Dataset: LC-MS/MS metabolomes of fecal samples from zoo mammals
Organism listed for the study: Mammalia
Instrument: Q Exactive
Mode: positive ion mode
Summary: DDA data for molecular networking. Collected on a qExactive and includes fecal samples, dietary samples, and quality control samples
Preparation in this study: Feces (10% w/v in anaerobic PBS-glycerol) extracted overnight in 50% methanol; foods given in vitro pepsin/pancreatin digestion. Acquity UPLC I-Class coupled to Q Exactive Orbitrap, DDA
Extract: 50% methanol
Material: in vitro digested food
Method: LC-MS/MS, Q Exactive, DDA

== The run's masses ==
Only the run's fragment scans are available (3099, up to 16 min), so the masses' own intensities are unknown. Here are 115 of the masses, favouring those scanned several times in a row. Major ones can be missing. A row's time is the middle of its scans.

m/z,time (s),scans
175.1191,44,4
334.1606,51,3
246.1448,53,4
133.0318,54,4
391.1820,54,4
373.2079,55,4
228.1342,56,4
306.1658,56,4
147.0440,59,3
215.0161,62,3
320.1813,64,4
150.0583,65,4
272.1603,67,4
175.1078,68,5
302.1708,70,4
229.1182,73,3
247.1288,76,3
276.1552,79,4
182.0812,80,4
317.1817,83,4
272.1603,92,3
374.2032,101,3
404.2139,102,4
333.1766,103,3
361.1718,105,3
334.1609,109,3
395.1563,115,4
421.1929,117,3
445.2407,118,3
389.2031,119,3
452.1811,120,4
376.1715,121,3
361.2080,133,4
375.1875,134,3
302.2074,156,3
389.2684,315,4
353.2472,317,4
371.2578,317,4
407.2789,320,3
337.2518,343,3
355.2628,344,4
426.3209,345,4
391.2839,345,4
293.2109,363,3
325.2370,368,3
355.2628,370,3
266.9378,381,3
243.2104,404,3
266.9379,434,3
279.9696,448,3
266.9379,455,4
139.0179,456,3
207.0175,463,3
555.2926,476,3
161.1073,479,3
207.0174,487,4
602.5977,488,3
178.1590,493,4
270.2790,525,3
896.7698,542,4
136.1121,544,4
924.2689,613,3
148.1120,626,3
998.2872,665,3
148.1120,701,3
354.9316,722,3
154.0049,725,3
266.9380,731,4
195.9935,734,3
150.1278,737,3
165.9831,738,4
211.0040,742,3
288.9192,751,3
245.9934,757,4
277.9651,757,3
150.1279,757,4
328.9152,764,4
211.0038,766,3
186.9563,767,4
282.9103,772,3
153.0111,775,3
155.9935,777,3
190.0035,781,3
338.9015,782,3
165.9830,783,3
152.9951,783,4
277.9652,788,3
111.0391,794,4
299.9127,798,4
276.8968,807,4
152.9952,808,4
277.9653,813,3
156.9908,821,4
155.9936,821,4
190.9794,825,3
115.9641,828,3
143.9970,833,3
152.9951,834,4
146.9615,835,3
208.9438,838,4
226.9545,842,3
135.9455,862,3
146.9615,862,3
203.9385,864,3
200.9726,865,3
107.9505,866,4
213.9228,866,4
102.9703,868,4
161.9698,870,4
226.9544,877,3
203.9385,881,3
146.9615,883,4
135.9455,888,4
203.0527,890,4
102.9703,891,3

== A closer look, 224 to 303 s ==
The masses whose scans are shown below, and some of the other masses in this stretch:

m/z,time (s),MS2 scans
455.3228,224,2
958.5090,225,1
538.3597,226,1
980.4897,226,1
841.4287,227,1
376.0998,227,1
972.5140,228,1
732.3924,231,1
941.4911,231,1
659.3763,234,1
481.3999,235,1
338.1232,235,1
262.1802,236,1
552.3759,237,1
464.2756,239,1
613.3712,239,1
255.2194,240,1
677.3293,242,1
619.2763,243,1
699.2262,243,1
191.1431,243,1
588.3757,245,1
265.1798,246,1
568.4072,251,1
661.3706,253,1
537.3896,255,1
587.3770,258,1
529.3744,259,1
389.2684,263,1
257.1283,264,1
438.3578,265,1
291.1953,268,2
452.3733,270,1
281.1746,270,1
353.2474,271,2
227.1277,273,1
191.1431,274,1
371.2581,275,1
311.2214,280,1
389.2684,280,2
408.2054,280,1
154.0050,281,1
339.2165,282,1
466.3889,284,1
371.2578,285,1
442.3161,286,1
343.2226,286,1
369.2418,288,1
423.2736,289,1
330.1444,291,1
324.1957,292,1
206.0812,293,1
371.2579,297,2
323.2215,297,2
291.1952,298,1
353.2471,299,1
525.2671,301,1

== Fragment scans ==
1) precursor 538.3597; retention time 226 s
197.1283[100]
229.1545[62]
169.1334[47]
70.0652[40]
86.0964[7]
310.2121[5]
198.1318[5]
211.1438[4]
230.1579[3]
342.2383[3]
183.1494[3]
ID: Likely formula C27H47N5O6 ([M+H]+, ion C27H48N5O6+). Confidence 0.98.
Candidates for C27H47N5O6 [M+H]+, with the chance of each: CCC(C)C(NC(=O)C1CCCN1C(=O)C(CC(C)C)NC(=O)C(NC(=O)C1CCCN1)C(C)C)C(=O)O (in silico) (0.07) | CCC(C)C(N)C(=O)N1CCCC1C(=O)NC(C(=O)N1CCCC1C(=O)NC(CC(C)C)C(=O)O)C(C)C (in silico) (0.03) | not listed (0.90)
Assigned peaks: 310.2121 C16H28N3O3+ | 229.1545 C11H21N2O3+ | 197.1283 C10H17N2O2+ | 169.1334 C9H17N2O+ | 86.0964 C5H12N+ | 70.0652 C4H8N+

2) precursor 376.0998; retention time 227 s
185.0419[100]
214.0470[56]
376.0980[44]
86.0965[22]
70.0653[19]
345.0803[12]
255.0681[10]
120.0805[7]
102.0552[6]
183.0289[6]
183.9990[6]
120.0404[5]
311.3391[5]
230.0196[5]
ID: Losses from the precursor: C6H10O5 to 214.0470. Fragments with one fitting formula: 120.0805 C8H10N+, 102.0552 C4H8NO2+, 86.0965 C5H12N+, 70.0653 C4H8N+. Ranked ion formulas (unconfirmed): C14H22N3O5S2+, score 0.12.

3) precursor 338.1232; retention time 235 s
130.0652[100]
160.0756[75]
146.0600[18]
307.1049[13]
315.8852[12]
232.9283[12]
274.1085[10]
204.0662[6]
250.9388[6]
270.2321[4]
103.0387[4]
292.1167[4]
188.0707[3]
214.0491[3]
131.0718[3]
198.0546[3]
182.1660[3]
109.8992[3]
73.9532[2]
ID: Likely formula C16H19NO7 ([M+H]+, ion C16H20NO7+). Confidence 0.94.
Assigned peaks: 307.1049 C15H17NO6+• | 204.0662 C11H10NO3+ loss of C5H10O4 | 160.0756 C10H10NO+ loss of C6H10O6 | 146.0600 C9H8NO+ loss of C7H12O6 | 130.0652 C9H8N+ | 103.0387 C4H7O3+

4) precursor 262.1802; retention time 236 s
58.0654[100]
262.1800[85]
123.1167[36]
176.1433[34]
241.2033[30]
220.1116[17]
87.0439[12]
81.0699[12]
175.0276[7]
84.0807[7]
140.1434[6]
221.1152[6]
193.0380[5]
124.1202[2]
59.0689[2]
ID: Likely formula C16H23NO2 ([M+H]+, ion C16H24NO2+). Confidence 0.98.
Candidates for C16H23NO2 [M+H]+, with the chance of each: (2,2,6,6-tetramethylpiperidin-4-yl) benzoate, CC1(C)CC(OC(=O)c2ccccc2)CC(C)(C)N1 (0.31) | not listed (0.69)
Assigned peaks: 262.1800 precursor | 176.1433 C12H18N+ loss of C4H6O2 | 140.1434 C9H18N+ loss of C7H6O2 | 123.1167 C9H15+ loss of C7H9NO2 | 87.0439 C4H7O2+ loss of C12H17N | 84.0807 C5H10N+ loss of C11H14O2 | 81.0699 C6H9+ loss of C10H15NO2 | 58.0654 C3H8N+

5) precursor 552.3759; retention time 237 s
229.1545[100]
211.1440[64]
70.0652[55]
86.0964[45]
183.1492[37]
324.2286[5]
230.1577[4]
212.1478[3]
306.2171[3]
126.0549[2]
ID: Likely formula C28H49N5O6 ([M+H]+, ion C28H50N5O6+). Confidence 0.97. Likely class: Carboxylic acids and derivatives.
Candidates for C28H49N5O6 [M+H]+, with the chance of each: CC(C)CC(N)C(=O)N1CCCC1C(=O)NC(CC(C)C)C(=O)N1CCCC1C(=O)NC(CC(C)C)C(=O)O (0.33) | CCC(C)C(N)C(=O)N1CCCC1C(=O)NC(C(=O)N1CCCC1C(=O)NC(C(=O)O)C(C)CC)C(C)CC (in silico) (0.10) | not listed (0.57)
Assigned peaks: 324.2286 C17H30N3O3+ | 229.1545 C11H21N2O3+ | 211.1440 C11H19N2O2+ | 183.1492 C10H19N2O+ | 86.0964 C5H12N+ | 70.0652 C4H8N+

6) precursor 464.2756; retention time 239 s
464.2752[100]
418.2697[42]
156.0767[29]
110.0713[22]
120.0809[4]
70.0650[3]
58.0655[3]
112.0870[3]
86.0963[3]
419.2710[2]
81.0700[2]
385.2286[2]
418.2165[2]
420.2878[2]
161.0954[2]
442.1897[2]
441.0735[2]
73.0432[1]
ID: Likely formula C24H37N3O6 ([M+H]+, ion C24H38N3O6+). Confidence 0.70.
Assigned peaks: 464.2752 precursor | 418.2697 C23H36N3O4+ loss of CH2O2 | 161.0954 C11H13O+ | 156.0767 C6H10N3O2+ | 120.0809 C8H10N+ | 112.0870 C5H10N3+ | 110.0713 C5H8N3+ | 86.0963 C5H12N+ | 81.0700 C6H9+ | 70.0650 C4H8N+ | 58.0655 C3H8N+

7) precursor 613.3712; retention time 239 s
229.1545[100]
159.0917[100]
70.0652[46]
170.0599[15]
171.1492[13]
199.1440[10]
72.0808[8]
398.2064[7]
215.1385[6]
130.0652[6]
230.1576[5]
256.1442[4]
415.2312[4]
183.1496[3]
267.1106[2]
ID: Likely formula C32H48N6O6 ([M+H]+, ion C32H49N6O6+). Confidence 0.98. Likely class: Polypeptides.
Candidates for C32H48N6O6 [M+H]+, with the chance of each: CC(C)CC(NC(=O)C1CCCN1C(=O)C(Cc1c[nH]c2ccccc12)NC(=O)C(NC(=O)C(N)C(C)C)C(C)C)C(=O)O (in silico) (0.07) | CCC(C)C(NC(=O)C1CCCN1C(=O)C(Cc1c[nH]c2ccccc12)NC(=O)C(NC(=O)C(N)C(C)C)C(C)C)C(=O)O (in silico) (0.06) | not listed (0.87)
Assigned peaks: 398.2064 C22H28N3O4+ | 229.1545 C11H21N2O3+ | 215.1385 C10H19N2O3+ | 199.1440 C10H19N2O2+ | 171.1492 C9H19N2O+ | 170.0599 C11H8NO+ | 159.0917 C10H11N2+ | 130.0652 C9H8N+ | 72.0808 C4H10N+ | 70.0652 C4H8N+

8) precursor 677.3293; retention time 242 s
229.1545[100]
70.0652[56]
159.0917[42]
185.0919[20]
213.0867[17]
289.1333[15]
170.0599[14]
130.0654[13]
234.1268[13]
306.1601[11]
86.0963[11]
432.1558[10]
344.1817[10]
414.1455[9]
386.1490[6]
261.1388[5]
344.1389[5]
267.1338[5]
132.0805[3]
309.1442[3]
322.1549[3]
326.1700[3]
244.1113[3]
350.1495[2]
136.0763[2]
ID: Likely formula C35H44N6O8 ([M+H]+, ion C35H45N6O8+). Confidence 0.99.
Candidates for C35H44N6O8 [M+H]+, with the chance of each: CC(C)CC(NC(=O)C1CCCN1C(=O)C(CC(=O)O)NC(=O)C(Cc1ccccc1)NC(=O)C(N)Cc1c[nH]c2ccccc12)C(=O)O (in silico) (0.07) | CCC(C)C(NC(=O)C1CCCN1C(=O)C(CC(=O)O)NC(=O)C(Cc1ccccc1)NC(=O)C(N)Cc1c[nH]c2ccccc12)C(=O)O (in silico) (0.06) | not listed (0.87)
Assigned peaks: 432.1558 C24H22N3O5+ | 414.1455 C24H20N3O4+ | 386.1490 C23H20N3O3+ | 344.1817 C15H26N3O6+ | 344.1389 C21H18N3O2+ | 306.1601 C19H20N3O+ | 289.1333 C19H17N2O+ | 267.1338 C13H19N2O4+ | 261.1388 C18H17N2+ | 234.1268 C17H16N+ | 229.1545 C11H21N2O3+ | 213.0867 C9H13N2O4+ | 185.0919 C8H13N2O3+ | 170.0599 C11H8NO+ | 159.0917 C10H11N2+ | 130.0654 C9H8N+ | 86.0963 C5H12N+ | 70.0652 C4H8N+

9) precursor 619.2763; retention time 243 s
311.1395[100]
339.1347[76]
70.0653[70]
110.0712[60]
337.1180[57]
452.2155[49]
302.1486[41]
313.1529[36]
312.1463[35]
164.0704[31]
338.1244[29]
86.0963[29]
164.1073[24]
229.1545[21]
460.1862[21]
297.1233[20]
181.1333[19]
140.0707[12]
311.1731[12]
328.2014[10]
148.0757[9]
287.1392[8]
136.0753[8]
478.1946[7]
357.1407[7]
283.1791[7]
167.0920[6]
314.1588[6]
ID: Likely formula C33H38N4O8 ([M+H]+, ion C33H39N4O8+). A better scan would help confirm this. Confidence 0.90.
Assigned peaks: 460.1862 C26H26N3O5+ loss of C7H13NO3 | 452.2155 C22H32N2O8+• | 357.1407 C14H21N4O7+ | 339.1347 C19H19N2O4+ | 338.1244 C16H20NO7+ | 337.1180 C19H17N2O4+ | 328.2014 C19H26N3O2+ | 312.1463 C18H20N2O3+• | 311.1731 C16H25NO5+• | 311.1395 C18H19N2O3+ | 297.1233 C17H17N2O3+ | 287.1392 C16H19N2O3+ | 229.1545 C11H21N2O3+ | 181.1333 C10H17N2O+ | 164.1073 C10H14NO+ | 164.0704 C9H10NO2+ | 148.0757 C9H10NO+ | 140.0707 C7H10NO2+ | 136.0753 C8H10NO+ | 110.0712 C5H8N3+ | 86.0963 C5H12N+ | 70.0653 C4H8N+

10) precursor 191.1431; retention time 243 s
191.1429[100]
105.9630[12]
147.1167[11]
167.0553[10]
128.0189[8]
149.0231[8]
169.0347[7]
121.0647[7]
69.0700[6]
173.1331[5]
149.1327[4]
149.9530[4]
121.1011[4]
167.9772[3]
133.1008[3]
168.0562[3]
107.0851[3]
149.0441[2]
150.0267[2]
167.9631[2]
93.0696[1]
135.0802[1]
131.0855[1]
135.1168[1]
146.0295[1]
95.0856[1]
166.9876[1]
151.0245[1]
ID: Ion formula C13H19O+; adduct and structure open.

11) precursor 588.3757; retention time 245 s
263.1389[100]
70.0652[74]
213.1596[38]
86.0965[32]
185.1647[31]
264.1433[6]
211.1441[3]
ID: Ion formula C31H50N5O6+; adduct and structure open. Confidence 1.00.
Assigned peaks: 263.1389 C14H19N2O3+ | 213.1596 C11H21N2O2+ | 185.1647 C10H21N2O+ | 86.0965 C5H12N+ | 70.0652 C4H8N+

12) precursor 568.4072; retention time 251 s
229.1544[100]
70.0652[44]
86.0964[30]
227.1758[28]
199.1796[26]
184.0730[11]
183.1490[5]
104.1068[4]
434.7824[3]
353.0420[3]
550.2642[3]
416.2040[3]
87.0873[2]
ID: Likely formula C29H53N5O6 ([M+H]+, ion C29H54N5O6+). Confidence 0.95.
Assigned peaks: 229.1544 C11H21N2O3+ | 227.1758 C12H23N2O2+ | 199.1796 C11H23N2O+ | 183.1490 C10H19N2O+ | 86.0964 C5H12N+ | 70.0652 C4H8N+

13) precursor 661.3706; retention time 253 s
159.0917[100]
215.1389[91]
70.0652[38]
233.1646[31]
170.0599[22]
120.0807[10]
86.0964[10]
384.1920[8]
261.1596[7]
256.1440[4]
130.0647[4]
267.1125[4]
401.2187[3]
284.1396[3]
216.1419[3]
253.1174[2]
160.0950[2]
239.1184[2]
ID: Likely formula C36H48N6O6 ([M+H]+, ion C36H49N6O6+). Confidence 0.99. Likely class: Polypeptides.
Assigned peaks: 384.1920 C21H26N3O4+ | 261.1596 C15H21N2O2+ | 233.1646 C14H21N2O+ | 215.1389 C10H19N2O3+ | 170.0599 C11H8NO+ | 159.0917 C10H11N2+ | 120.0807 C8H10N+ | 86.0964 C5H12N+ | 70.0652 C4H8N+

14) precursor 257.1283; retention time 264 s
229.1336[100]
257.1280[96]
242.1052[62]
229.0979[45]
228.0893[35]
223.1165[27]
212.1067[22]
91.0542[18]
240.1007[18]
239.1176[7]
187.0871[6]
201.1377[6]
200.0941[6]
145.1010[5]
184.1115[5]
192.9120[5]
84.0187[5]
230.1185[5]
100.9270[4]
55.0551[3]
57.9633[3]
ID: Ion formula C15H17N2O2+; adduct and structure open. Confidence 1.00.
Assigned peaks: 257.1280 precursor | 242.1052 C14H14N2O2+• | 239.1176 C15H15N2O+ loss of H2O | 229.1336 C14H17N2O+ loss of CO | 229.0979 C13H13N2O2+ loss of C2H4 | 228.0893 C13H12N2O2+• | 212.1067 C14H14NO+ loss of CH3NO | 201.1377 C13H17N2+ loss of C2O2 | 187.0871 C11H11N2O+ loss of C4H6O | 184.1115 C13H14N+ loss of C2H3NO2 | 145.1010 C11H13+ loss of C4H4N2O2 | 91.0542 C7H7+ loss of C8H10N2O2

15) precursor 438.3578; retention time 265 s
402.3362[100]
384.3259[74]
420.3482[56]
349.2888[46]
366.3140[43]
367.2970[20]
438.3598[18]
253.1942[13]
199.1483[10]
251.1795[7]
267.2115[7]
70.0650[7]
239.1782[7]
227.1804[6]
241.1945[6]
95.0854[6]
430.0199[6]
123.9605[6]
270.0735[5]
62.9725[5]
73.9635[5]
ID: Likely formula C26H47NO4 ([M+H]+, ion C26H48NO4+). Confidence 0.98. Likely class: Steroids and steroid derivatives.
Candidates for C26H47NO4 [M+H]+, with the chance of each: CC(CCC(O)CCN)C1CCC2C3C(O)CC4CC(O)CCC4(C)C3CC(O)C12C (in silico) (0.07) | CC(N)C(O)CCC(C)C1CCC2C3C(O)CC4CC(O)CCC4(C)C3CC(O)C12C (in silico) (0.05) | not listed (0.88)
Assigned peaks: 438.3598 precursor | 420.3482 C26H46NO3+ loss of H2O | 402.3362 C26H44NO2+ loss of 2 H2O | 384.3259 C26H42NO+ loss of 3 H2O | 349.2888 C26H37+ | 199.1483 C15H19+ | 95.0854 C7H11+ | 70.0650 C4H8N+

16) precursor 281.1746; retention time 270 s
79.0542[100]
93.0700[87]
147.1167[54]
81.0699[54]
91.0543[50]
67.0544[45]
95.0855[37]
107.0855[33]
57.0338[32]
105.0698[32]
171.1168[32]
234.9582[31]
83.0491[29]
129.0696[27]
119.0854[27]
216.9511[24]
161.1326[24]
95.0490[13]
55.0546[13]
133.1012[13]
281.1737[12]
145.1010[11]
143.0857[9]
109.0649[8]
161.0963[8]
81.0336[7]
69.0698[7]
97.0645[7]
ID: Ion formula C16H25O4+; adduct and structure open. Confidence 1.00.
Assigned peaks: 281.1737 precursor | 171.1168 C13H15+ | 161.1326 C12H17+ loss of C4H8O4 | 161.0963 C11H13O+ loss of C5H12O3 | 147.1167 C11H15+ loss of C5H10O4 | 145.1010 C11H13+ loss of C5H12O4 | 143.0857 C11H11+ | 133.1012 C10H13+ loss of C6H12O4 | 129.0696 C10H9+ | 119.0854 C9H11+ loss of C7H14O4 | 109.0649 C7H9O+ loss of C9H16O3 | 107.0855 C8H11+ loss of C8H14O4 | 105.0698 C8H9+ loss of C8H16O4 | 97.0645 C6H9O+ loss of C10H16O3 | 95.0855 C7H11+ loss of C9H14O4 | 95.0490 C6H7O+ loss of C10H18O3 | 93.0700 C7H9+ loss of C9H16O4 | 91.0543 C7H7+ loss of C9H18O4 | 83.0491 C5H7O+ loss of C11H18O3 | 81.0699 C6H9+ | 81.0336 C5H5O+ | 79.0542 C6H7+ | 69.0698 C5H9+ | 67.0544 C5H7+ | 57.0338 C3H5O+ | 55.0546 C4H7+

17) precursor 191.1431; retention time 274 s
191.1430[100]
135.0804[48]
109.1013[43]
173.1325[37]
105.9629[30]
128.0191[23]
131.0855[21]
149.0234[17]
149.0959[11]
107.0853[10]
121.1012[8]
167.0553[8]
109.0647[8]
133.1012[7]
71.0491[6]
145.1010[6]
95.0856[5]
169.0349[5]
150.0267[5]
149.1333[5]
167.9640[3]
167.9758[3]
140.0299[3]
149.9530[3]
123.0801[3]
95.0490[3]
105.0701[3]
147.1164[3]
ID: Ion formula C13H19O+; adduct and structure open. Confidence 0.92.
Assigned peaks: 191.1430 precursor | 173.1325 C13H17+ loss of H2O | 149.1333 C11H17+ loss of C2H2O | 149.0959 C10H13O+ loss of C3H6 | 147.1164 C11H15+ loss of C2H4O | 145.1010 C11H13+ loss of C2H6O | 135.0804 C9H11O+ loss of C4H8 | 133.1012 C10H13+ loss of C3H6O | 131.0855 C10H11+ loss of C3H8O | 123.0801 C8H11O+ loss of C5H8 | 121.1012 C9H13+ loss of C4H6O | 109.1013 C8H13+ loss of C5H6O | 109.0647 C7H9O+ loss of C6H10 | 107.0853 C8H11+ loss of C5H8O | 105.0701 C8H9+ loss of C5H10O | 95.0856 C7H11+ loss of C6H8O | 95.0490 C6H7O+ loss of C7H12 | 71.0491 C4H7O+ loss of C9H12

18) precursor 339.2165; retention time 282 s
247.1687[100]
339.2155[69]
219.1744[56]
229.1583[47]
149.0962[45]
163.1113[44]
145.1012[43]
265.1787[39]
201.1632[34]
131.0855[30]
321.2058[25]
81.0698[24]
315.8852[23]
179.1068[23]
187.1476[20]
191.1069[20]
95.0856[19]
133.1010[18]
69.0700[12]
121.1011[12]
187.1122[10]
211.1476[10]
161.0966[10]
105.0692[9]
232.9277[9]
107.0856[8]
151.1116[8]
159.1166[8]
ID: Ion formula C19H31O5+; adduct and structure open. Confidence 1.00.
Assigned peaks: 339.2155 precursor | 321.2058 C19H29O4+ loss of H2O | 265.1787 C16H25O3+ loss of C3H6O2 | 247.1687 C16H23O2+ loss of C3H8O3 | 229.1583 C16H21O+ | 219.1744 C15H23O+ loss of C4H8O4 | 211.1476 C16H19+ | 201.1632 C15H21+ loss of C4H10O5 | 191.1069 C12H15O2+ loss of C7H16O3 | 187.1476 C14H19+ loss of C5H12O5 | 179.1068 C11H15O2+ loss of C8H16O3 | 163.1113 C11H15O+ loss of C8H16O4 | 161.0966 C11H13O+ loss of C8H18O4 | 159.1166 C12H15+ loss of C7H16O5 | 151.1116 C10H15O+ loss of C9H16O4 | 149.0962 C10H13O+ loss of C9H18O4 | 145.1012 C11H13+ loss of C8H18O5 | 133.1010 C10H13+ | 131.0855 C10H11+ | 121.1011 C9H13+ | 107.0856 C8H11+ | 105.0692 C8H9+ | 95.0856 C7H11+ | 81.0698 C6H9+ | 69.0700 C5H9+

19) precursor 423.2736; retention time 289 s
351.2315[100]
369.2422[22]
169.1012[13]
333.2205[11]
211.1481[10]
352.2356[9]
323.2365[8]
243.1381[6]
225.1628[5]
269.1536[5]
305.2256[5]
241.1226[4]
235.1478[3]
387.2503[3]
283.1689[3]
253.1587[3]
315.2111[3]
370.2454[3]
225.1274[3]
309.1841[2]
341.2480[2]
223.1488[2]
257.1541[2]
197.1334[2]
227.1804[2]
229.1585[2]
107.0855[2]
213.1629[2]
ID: Likely formula C24H38O6 ([M+H]+, ion C24H39O6+). Confidence 0.97. Likely class: Steroids and steroid derivatives.
Candidates for C24H38O6 [M+H]+, with the chance of each: CC(CCC(=O)O)C1CCC2C3C(O)CC4CC(O)CCC4(C)C3C(=O)C(O)C12C (0.15) | CC(CCC(=O)O)C1CCC2C3C(=O)C(O)C4CC(O)CCC4(C)C3CC(O)C12C (0.06) | not listed (0.79)
Assigned peaks: 369.2422 C24H33O3+ loss of 3 H2O | 351.2315 C24H31O2+ | 333.2205 C24H29O+ | 323.2365 C23H31O+ | 305.2256 C23H29+ | 225.1628 C17H21+ | 211.1481 C16H19+ | 169.1012 C13H13+

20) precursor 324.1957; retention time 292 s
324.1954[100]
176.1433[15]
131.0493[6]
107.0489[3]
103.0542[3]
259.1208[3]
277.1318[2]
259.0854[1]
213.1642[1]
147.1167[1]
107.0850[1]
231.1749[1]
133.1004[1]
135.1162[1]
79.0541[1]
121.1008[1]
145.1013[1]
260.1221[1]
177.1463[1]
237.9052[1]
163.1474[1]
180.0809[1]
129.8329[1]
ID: Ion formula C21H26NO2+; adduct and structure open. A better scan would help confirm this. Confidence 0.97.
Assigned peaks: 324.1954 precursor | 231.1749 C16H23O+ loss of C5H3NO | 213.1642 C16H21+ loss of C5H5NO2 | 176.1433 C12H18N+ loss of C9H8O2 | 147.1167 C11H15+ loss of C10H11NO2 | 145.1013 C11H13+ loss of C10H13NO2 | 135.1162 C10H15+ loss of C11H11NO2 | 133.1004 C10H13+ loss of C11H13NO2 | 131.0493 C9H7O+ loss of C12H19NO | 121.1008 C9H13+ | 107.0850 C8H11+ | 107.0489 C7H7O+ | 103.0542 C8H7+ | 79.0541 C6H7+

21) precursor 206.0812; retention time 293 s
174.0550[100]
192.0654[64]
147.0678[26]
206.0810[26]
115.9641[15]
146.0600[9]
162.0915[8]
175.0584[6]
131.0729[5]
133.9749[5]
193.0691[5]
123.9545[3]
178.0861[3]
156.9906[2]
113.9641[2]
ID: Likely formula C11H11NO3 ([M+H]+, ion C11H12NO3+). Confidence 0.99.
Assigned peaks: 206.0810 precursor | 192.0654 C10H10NO3+ loss of CH2 | 174.0550 C10H8NO2+ loss of CH4O | 162.0915 C10H12NO+ loss of CO2 | 147.0678 C9H9NO+• | 146.0600 C9H8NO+ loss of C2H4O2

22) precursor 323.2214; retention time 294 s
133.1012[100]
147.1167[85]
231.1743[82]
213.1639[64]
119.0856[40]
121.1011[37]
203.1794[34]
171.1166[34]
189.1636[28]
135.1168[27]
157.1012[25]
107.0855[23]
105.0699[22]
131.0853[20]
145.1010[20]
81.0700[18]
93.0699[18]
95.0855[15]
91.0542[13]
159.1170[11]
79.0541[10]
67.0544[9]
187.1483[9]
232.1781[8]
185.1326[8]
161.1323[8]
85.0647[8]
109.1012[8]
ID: Ion formula C19H31O4+; adduct and structure open. Confidence 1.00.
Assigned peaks: 231.1743 C16H23O+ loss of C3H8O3 | 213.1639 C16H21+ | 203.1794 C15H23+ loss of C4H8O4 | 189.1636 C14H21+ loss of C5H10O4 | 187.1483 C14H19+ loss of C5H12O4 | 171.1166 C13H15+ | 161.1323 C12H17+ loss of C7H14O4 | 159.1170 C12H15+ loss of C7H16O4 | 157.1012 C12H13+ | 147.1167 C11H15+ loss of C8H16O4 | 145.1010 C11H13+ loss of C8H18O4 | 135.1168 C10H15+ loss of C9H16O4 | 133.1012 C10H13+ loss of C9H18O4 | 131.0853 C10H11+ loss of C9H20O4 | 121.1011 C9H13+ | 119.0856 C9H11+ | 109.1012 C8H13+ | 107.0855 C8H11+ | 105.0699 C8H9+ | 95.0855 C7H11+ | 93.0699 C7H9+ | 91.0542 C7H7+ | 85.0647 C5H9O+ | 81.0700 C6H9+ | 79.0541 C6H7+ | 67.0544 C5H7+

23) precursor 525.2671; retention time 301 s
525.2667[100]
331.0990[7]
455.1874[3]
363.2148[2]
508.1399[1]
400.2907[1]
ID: Best ion formula, uncertain: C25H42NaO10+. Confidence 0.59.
Assigned peaks: 525.2667 precursor | 455.1874 C20H32NaO10+ loss of C5H10 | 363.2148 C19H32NaO5+ loss of C6H10O5 | 331.0990 C12H20NaO9+ loss of C13H22O

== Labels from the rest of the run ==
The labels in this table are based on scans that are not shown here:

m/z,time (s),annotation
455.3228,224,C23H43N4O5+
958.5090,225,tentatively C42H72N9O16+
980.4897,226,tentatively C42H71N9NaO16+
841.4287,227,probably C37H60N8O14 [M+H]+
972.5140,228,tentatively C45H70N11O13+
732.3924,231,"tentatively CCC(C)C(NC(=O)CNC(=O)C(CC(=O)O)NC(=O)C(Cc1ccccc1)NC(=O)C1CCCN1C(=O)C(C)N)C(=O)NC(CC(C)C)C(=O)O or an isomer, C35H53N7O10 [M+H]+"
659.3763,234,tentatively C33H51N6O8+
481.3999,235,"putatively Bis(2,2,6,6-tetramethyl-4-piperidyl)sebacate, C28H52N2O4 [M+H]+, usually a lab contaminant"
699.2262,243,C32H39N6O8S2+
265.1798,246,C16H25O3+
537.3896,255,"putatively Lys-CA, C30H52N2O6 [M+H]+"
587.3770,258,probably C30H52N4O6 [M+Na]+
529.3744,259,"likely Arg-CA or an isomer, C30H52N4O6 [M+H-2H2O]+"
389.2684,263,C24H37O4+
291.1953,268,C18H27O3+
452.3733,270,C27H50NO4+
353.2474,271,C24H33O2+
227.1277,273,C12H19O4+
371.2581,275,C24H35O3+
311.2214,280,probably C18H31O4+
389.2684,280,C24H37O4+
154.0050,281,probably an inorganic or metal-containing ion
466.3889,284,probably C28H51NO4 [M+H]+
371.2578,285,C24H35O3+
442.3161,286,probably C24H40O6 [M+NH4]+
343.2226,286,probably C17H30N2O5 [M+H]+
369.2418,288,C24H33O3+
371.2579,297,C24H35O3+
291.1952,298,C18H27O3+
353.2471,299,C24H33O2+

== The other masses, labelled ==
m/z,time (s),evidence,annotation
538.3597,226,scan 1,probably C27H47N5O6 [M+H]+
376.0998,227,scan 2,no label
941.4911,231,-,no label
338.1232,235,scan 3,probably C16H19NO7 [M+H]+
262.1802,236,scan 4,probably C16H23NO2 [M+H]+
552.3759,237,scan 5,probably C28H49N5O6 [M+H]+
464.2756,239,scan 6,probably C24H37N3O6 [M+H]+
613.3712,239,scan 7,probably C32H48N6O6 [M+H]+
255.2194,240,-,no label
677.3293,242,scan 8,probably C35H44N6O8 [M+H]+
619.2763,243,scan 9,probably C33H38N4O8 [M+H]+
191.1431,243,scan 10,probably C13H19O+
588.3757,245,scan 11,C31H50N5O6+
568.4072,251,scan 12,probably C29H53N5O6 [M+H]+
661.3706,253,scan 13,probably C36H48N6O6 [M+H]+
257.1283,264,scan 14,C15H17N2O2+
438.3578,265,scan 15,probably C26H47NO4 [M+H]+
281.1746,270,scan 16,C16H25O4+
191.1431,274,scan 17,C13H19O+
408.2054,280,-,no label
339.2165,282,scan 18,C19H31O5+
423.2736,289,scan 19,probably C24H38O6 [M+H]+
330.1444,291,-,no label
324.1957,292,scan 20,probably C21H26NO2+
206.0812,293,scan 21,probably C11H11NO3 [M+H]+
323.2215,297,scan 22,C19H31O4+
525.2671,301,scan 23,tentatively C25H42NaO10+